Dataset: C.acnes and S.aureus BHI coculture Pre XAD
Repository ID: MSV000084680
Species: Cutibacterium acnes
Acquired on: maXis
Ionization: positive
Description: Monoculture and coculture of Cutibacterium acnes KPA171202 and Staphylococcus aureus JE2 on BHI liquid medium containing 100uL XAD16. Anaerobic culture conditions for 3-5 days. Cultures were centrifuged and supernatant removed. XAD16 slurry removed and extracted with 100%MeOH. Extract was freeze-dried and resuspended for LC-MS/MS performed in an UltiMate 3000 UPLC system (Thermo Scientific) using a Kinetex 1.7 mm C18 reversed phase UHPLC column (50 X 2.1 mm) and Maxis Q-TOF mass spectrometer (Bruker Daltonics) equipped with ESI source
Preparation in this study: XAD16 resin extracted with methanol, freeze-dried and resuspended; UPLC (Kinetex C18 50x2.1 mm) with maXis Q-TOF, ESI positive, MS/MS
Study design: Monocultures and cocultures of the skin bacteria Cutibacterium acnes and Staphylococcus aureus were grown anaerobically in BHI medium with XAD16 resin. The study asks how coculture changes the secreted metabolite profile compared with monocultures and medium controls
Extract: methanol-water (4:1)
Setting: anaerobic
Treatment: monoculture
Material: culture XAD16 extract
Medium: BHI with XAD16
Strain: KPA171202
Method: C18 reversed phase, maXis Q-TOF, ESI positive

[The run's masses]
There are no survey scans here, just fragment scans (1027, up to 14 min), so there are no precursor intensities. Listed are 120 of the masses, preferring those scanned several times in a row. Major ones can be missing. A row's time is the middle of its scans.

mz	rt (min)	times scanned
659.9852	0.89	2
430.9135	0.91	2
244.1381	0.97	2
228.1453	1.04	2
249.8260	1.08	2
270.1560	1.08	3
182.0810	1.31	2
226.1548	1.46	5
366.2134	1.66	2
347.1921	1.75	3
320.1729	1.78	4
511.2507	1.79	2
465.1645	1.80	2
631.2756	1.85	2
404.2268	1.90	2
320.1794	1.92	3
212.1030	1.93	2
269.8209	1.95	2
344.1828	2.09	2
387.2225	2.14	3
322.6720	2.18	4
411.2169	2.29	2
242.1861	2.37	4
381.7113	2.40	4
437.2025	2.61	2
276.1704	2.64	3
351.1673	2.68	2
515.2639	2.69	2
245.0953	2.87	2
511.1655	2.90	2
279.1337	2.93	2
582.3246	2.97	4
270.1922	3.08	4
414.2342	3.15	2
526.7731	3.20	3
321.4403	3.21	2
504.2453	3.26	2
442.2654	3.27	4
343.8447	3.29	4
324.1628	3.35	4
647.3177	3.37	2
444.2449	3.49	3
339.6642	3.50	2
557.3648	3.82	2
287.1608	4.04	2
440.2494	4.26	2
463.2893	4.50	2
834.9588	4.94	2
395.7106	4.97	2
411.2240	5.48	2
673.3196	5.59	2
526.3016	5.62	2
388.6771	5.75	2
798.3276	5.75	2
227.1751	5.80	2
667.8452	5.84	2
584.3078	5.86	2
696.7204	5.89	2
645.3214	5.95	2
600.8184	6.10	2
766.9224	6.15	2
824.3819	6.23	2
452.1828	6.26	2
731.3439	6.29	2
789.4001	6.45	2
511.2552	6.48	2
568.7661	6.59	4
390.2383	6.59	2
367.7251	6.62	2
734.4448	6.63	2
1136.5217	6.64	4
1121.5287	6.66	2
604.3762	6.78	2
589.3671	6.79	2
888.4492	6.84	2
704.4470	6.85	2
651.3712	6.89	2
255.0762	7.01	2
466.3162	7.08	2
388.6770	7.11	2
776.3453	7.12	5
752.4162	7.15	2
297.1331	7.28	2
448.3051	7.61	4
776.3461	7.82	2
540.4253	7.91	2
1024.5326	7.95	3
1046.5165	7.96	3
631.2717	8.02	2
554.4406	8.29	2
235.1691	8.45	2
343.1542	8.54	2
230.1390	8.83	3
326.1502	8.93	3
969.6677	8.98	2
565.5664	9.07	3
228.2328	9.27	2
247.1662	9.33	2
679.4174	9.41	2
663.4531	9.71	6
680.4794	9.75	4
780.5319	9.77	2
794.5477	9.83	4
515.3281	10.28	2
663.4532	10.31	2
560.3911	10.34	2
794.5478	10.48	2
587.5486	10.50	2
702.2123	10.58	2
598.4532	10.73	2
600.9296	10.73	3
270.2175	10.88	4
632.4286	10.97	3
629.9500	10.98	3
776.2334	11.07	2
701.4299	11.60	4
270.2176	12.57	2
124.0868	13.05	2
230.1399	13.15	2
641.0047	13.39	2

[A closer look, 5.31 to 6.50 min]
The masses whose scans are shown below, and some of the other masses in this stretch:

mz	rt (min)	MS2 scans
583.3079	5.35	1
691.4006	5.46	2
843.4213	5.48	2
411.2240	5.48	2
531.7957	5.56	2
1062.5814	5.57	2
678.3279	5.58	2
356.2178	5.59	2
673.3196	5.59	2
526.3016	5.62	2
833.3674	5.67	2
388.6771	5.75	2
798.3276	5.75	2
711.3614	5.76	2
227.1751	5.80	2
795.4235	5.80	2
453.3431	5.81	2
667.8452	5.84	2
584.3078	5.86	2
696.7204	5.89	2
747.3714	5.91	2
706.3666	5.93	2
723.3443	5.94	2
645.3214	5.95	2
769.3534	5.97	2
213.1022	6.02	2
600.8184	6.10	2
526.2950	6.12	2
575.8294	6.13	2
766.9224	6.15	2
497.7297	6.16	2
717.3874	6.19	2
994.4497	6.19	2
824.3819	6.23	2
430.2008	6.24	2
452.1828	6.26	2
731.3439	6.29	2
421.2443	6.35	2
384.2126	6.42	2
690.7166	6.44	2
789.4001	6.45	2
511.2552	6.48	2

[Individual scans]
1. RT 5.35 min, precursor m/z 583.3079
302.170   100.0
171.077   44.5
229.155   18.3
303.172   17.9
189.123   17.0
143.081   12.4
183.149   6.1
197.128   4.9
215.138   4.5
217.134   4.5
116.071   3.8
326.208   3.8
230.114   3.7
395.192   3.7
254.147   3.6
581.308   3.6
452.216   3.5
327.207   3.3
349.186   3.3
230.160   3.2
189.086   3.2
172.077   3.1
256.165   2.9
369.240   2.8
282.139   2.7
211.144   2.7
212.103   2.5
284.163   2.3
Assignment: By mass alone: 171.077 C7H11N2O3+, 143.081 C6H11N2O2+. Tentative formulas, best first: C26H43N6O9+ 0.09.

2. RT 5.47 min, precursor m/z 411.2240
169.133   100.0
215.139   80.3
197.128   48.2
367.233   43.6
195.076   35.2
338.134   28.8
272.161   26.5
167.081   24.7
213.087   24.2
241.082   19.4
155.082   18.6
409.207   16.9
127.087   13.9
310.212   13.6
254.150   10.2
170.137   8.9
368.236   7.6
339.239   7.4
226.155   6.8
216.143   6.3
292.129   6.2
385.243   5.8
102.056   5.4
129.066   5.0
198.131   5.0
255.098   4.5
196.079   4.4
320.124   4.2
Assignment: By mass alone: 129.066 C5H9N2O2+, 127.087 C6H11N2O+, 102.056 C4H8NO2+.

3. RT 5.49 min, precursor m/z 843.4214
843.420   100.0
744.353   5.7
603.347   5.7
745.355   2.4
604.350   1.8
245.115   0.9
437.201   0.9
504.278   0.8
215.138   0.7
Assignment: Likely formula C38H60N8O12 ([M+Na]+, ion C38H60N8NaO12+). Another ion of the same compound would help confirm this.
Peak assignments: m/z 744.353 C33H51N7NaO11+ (C5H9NO lost); m/z 843.420 C38H60N8NaO12+ (precursor)

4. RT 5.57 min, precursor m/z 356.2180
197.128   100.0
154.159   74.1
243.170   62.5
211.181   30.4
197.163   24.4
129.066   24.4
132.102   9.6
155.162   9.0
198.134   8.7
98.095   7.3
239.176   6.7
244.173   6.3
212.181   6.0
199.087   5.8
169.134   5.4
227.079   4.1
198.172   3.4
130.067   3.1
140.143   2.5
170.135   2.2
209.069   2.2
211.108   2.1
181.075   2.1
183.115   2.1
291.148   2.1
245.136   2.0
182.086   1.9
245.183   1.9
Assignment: Best ion formula, uncertain: C17H30N3O5+.
Peak assignments: m/z 129.066 C5H9N2O2+; m/z 132.102 C6H14NO2+; m/z 154.159 C10H20N+; m/z 169.134 C9H17N2O+; m/z 197.128 C10H17N2O2+; m/z 211.181 C12H23N2O+; m/z 239.176 C13H23N2O2+; m/z 243.170 C12H23N2O3+

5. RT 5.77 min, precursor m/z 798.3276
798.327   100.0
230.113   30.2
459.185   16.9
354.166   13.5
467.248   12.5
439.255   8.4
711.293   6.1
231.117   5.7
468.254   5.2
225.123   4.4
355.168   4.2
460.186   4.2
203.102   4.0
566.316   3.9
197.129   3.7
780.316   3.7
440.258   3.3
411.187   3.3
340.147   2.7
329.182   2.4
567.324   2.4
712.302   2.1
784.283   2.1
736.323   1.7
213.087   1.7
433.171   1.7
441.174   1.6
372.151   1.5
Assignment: Likely formula C35H49N7O13 ([M+Na]+, ion C35H49N7NaO13+). Another ion of the same compound would help confirm this.
Peak assignments: m/z 197.129 C10H17N2O2+; m/z 225.123 C11H17N2O3+; m/z 780.316 C35H47N7NaO12+ (H2O lost); m/z 798.327 C35H49N7NaO13+ (precursor)

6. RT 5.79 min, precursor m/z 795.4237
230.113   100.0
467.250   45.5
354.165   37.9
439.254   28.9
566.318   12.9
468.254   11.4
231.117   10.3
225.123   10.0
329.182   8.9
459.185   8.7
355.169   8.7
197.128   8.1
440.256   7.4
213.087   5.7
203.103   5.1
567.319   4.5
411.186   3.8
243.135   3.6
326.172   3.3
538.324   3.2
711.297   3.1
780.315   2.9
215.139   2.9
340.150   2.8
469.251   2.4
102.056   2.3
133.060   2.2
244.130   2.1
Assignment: Likely formula C36H58N8O12 ([M+H]+, ion C36H59N8O12+).
Candidates for C36H58N8O12 [M+H]+, with the chance of each: CCC(C)C(NC(=O)C(CCC(=O)O)NC(=O)C(CC(C)C)NC(=O)C1CCC(=O)N1)C(=O)NC(C(=O)N1CCCC1C(=O)NC(CC(N)=O)C(=O)O)C(C)C (in silico) (0.08); CCC(C)C(NC(=O)C1CCC(=O)N1)C(=O)NC(CCC(=O)O)C(=O)NC(C(=O)NC(C(=O)N1CCCC1C(=O)NC(CC(N)=O)C(=O)O)C(C)C)C(C)CC (in silico) (0.03); not listed (0.89)
Peak assignments: m/z 197.128 C10H17N2O2+; m/z 203.103 C8H15N2O4+; m/z 213.087 C9H13N2O4+; m/z 225.123 C11H17N2O3+; m/z 230.113 C9H16N3O4+; m/z 354.165 C16H24N3O6+

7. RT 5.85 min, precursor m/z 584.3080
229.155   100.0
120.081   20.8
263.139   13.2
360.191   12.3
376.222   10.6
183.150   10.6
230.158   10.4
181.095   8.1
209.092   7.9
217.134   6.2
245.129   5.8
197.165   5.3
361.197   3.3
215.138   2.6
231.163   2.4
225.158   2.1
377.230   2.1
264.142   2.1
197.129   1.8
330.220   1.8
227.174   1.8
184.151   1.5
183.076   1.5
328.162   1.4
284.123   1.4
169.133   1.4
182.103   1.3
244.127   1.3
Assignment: Likely formula C30H41N5O7 ([M+H]+, ion C30H42N5O7+). Class: Polypeptides.
Peak assignments: m/z 120.081 C8H10N+; m/z 183.150 C10H19N2O+; m/z 197.165 C11H21N2O+; m/z 209.092 C10H13N2O3+; m/z 217.134 C13H17N2O+; m/z 229.155 C11H21N2O3+; m/z 245.129 C14H17N2O2+; m/z 263.139 C14H19N2O3+; m/z 360.191 C19H26N3O4+; m/z 376.222 C20H30N3O4+

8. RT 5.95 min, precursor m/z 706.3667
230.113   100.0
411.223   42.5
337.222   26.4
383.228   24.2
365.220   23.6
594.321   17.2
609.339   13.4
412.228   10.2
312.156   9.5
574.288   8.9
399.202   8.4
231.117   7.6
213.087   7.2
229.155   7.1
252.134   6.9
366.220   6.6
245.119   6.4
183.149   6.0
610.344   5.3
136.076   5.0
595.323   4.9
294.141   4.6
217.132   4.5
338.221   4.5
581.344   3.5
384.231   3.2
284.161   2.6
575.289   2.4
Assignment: By mass alone: 136.076 C8H10NO+. Tentative formulas, best first: C37H53N3NaO9+ 0.10.

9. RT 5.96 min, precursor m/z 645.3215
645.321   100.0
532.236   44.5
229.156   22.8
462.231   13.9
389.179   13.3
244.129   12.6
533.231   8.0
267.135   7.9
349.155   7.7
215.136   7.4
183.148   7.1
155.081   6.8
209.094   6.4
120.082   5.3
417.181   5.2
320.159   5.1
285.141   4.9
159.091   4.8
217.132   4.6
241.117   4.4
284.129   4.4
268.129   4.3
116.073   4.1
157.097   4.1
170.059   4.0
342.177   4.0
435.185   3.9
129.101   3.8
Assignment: Best ion formula, uncertain: C29H46N6NaO9+. This scan alone may not settle the call.
Peak assignments: m/z 120.082 C8H10N+; m/z 155.081 C7H11N2O2+; m/z 157.097 C7H13N2O2+; m/z 159.091 C10H11N2+; m/z 209.094 C13H14NaO+; m/z 215.136 C8H20N2NaO3+; m/z 244.129 C10H18N3O4+; m/z 268.129 C12H18N3O4+; m/z 284.129 C17H18NO3+; m/z 285.141 C8H21N4O7+; m/z 349.155 C21H21N2O3+; m/z 462.231 C20H33N5NaO6+; m/z 532.236 C23H35N5NaO8+; m/z 533.231 C22H34N6NaO8+; m/z 645.321 C29H46N6NaO9+ (precursor)

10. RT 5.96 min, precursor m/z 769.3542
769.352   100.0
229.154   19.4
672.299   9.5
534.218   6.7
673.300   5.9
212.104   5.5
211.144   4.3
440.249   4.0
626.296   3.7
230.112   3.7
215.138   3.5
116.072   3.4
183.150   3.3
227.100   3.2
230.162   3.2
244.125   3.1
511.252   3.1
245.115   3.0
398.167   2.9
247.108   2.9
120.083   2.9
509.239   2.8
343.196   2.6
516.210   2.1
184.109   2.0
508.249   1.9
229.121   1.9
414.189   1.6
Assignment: Likely formula C39H50N6O9 ([M+Na]+, ion C39H50N6NaO9+). Another ion of the same compound would help confirm this.
Peak assignments: m/z 183.150 C10H19N2O+; m/z 184.109 C8H14N3O2+; m/z 211.144 C11H19N2O2+; m/z 212.104 C12H15NNaO+; m/z 227.100 C8H16N2NaO4+; m/z 229.121 C13H18NaO2+; m/z 230.112 C7H17N3NaO4+; m/z 230.162 C12H21N3Na+; m/z 244.125 C5H18N5O6+; m/z 247.108 C13H15N2O3+; m/z 508.249 C33H34NO4+; m/z 672.299 C34H43N5NaO8+ (C5H7NO lost); m/z 769.352 C39H50N6NaO9+ (precursor)

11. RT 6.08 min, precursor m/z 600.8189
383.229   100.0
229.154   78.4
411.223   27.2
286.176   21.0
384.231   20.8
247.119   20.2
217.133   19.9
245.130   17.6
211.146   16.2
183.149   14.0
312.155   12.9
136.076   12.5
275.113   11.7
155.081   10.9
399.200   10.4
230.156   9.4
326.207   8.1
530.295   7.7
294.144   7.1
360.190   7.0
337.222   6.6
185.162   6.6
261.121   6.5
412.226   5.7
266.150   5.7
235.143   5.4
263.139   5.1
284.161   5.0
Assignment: By mass alone: 155.081 C7H11N2O2+, 136.076 C8H10NO+.

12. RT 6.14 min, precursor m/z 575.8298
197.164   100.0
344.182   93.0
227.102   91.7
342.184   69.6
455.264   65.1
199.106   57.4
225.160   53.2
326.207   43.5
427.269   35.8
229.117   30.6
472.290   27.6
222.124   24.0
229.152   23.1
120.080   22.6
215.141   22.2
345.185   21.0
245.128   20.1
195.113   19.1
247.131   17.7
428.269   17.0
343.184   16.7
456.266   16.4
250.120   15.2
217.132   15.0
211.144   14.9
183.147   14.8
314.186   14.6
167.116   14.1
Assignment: By mass alone: 120.080 C8H10N+.

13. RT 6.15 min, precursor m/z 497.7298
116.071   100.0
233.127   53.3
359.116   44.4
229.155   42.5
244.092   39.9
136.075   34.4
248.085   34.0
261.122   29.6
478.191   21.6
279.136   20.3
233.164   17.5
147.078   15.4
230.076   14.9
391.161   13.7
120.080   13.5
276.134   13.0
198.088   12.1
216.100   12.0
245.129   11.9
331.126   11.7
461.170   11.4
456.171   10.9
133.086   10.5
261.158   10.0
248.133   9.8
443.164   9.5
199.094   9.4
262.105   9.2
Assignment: By mass alone: 133.086 C6H13O3+, 116.071 C5H10NO2+.

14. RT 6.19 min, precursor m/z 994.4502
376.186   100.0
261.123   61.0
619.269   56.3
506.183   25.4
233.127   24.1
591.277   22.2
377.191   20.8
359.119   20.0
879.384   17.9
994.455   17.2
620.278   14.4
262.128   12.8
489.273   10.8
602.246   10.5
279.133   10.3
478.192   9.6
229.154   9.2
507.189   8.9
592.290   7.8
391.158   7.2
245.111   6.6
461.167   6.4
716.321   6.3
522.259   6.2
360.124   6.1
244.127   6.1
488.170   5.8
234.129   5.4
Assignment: Best ion formula, uncertain: C47H64N9O15+.
Peak assignments: m/z 233.127 C11H15N5O+•; m/z 261.123 C14H17N2O3+; m/z 279.133 C14H19N2O4+; m/z 376.186 C19H26N3O5+; m/z 879.384 C46H53N7O11+•; m/z 994.455 C47H64N9O15+ (precursor)

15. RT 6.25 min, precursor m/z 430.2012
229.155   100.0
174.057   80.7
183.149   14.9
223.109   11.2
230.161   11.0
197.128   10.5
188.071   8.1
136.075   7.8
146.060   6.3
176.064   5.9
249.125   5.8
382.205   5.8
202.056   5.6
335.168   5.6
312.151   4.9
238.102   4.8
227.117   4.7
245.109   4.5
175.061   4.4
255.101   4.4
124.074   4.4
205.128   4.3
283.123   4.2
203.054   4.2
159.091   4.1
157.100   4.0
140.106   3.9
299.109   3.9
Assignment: Best ion formula, uncertain: C19H32N3O6S+.
Peak assignments: m/z 146.060 C9H8NO+; m/z 159.091 C10H11N2+; m/z 183.149 C10H19N2O+; m/z 188.071 C11H10NO2+; m/z 197.128 C10H17N2O2+; m/z 229.155 C11H21N2O3+; m/z 238.102 C11H16N3OS+

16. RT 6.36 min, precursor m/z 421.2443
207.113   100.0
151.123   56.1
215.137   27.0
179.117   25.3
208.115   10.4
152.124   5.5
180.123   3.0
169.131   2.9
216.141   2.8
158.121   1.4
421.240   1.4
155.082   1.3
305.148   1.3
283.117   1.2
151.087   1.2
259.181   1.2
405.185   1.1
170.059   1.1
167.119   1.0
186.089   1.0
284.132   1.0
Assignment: Likely formula C21H32N4O5 ([M+H]+, ion C21H33N4O5+). Class: Carboxylic acids and derivatives.
Peak assignments: m/z 151.123 C9H15N2+; m/z 179.117 C10H15N2O+; m/z 207.113 C11H15N2O2+; m/z 421.240 C21H33N4O5+ (precursor)

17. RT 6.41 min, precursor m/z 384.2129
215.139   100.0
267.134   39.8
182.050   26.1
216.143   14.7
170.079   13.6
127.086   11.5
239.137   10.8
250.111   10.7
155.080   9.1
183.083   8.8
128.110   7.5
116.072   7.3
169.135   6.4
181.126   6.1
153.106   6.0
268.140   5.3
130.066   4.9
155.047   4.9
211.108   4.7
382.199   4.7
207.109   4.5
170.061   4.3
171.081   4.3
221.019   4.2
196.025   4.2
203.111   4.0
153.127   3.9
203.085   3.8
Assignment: Likely formula C18H29N3O6 ([M+H]+, ion C18H30N3O6+). This scan alone may not settle the call.
Peak assignments: m/z 127.086 C6H11N2O+; m/z 130.066 C9H8N+; m/z 170.061 C11H8NO+; m/z 211.108 C10H15N2O3+; m/z 215.139 C10H19N2O3+; m/z 250.111 C16H14N2O+•; m/z 267.134 C13H19N2O4+

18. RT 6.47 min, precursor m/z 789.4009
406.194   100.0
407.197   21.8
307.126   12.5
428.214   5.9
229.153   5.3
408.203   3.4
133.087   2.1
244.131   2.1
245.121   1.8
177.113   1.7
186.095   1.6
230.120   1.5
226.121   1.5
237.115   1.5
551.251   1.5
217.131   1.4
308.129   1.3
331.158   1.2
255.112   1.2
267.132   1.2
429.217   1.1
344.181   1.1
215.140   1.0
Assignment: Elutes with scan 17, and the two masses fit one molecule, C18H29N3O6, as [M+H]+ there and [2M+Na]+ here. That would make the ion C36H58N6NaO12+.

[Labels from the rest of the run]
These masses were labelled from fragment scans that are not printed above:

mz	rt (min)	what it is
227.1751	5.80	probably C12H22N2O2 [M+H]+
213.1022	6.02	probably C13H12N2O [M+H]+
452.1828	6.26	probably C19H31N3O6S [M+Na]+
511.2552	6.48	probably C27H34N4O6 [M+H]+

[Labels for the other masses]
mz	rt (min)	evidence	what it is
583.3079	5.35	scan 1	unassigned
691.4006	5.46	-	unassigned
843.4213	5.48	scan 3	probably C38H60N8O12 [M+Na]+
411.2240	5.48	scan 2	unassigned
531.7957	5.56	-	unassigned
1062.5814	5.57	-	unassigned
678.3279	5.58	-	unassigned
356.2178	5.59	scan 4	tentatively C17H30N3O5+
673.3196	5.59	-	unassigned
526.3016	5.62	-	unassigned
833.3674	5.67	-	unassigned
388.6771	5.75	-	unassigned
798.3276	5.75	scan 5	probably C35H49N7O13 [M+Na]+
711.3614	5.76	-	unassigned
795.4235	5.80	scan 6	probably C36H58N8O12 [M+H]+
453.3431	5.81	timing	probably [2M+H]+ of the molecule that gives 227.1751 (C12H22N2O2)
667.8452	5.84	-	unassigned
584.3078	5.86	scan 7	probably C30H41N5O7 [M+H]+
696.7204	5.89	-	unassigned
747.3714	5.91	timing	probably [M+H]+ of the molecule that gives 769.3534 (C39H50N6O9)
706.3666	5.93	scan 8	unassigned
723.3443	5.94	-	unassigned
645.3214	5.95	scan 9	tentatively C29H46N6NaO9+
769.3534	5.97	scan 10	probably C39H50N6O9 [M+Na]+
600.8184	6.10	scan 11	unassigned
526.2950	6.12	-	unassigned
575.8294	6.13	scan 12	unassigned
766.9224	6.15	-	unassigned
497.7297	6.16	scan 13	unassigned
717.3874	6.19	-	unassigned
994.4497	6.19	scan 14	tentatively C47H64N9O15+
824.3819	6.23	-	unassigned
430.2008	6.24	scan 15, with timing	probably [M+H]+ of the molecule that gives 452.1828 (C19H31N3O6S)
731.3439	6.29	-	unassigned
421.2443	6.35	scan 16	probably C21H32N4O5 [M+H]+
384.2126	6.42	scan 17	probably C18H29N3O6 [M+H]+
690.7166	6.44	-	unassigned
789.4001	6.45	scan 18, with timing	probably [2M+Na]+ of the molecule that gives 384.2126 (C18H29N3O6)

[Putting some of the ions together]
- At 5.80 min, 2 masses probably come from one molecule, C12H22N2O2: 227.1751 [M+H]+ and 453.3431 [2M+H]+.
- At 5.97 min, 2 masses probably come from one molecule, C39H50N6O9: 769.3534 [M+Na]+ and 747.3714 [M+H]+.
- At 6.26 min, 2 masses probably come from one molecule, C19H31N3O6S: 452.1828 [M+Na]+ and 430.2008 [M+H]+.
- At 6.42 min, 2 masses probably come from one molecule, C18H29N3O6: 384.2126 [M+H]+ and 789.4001 [2M+Na]+.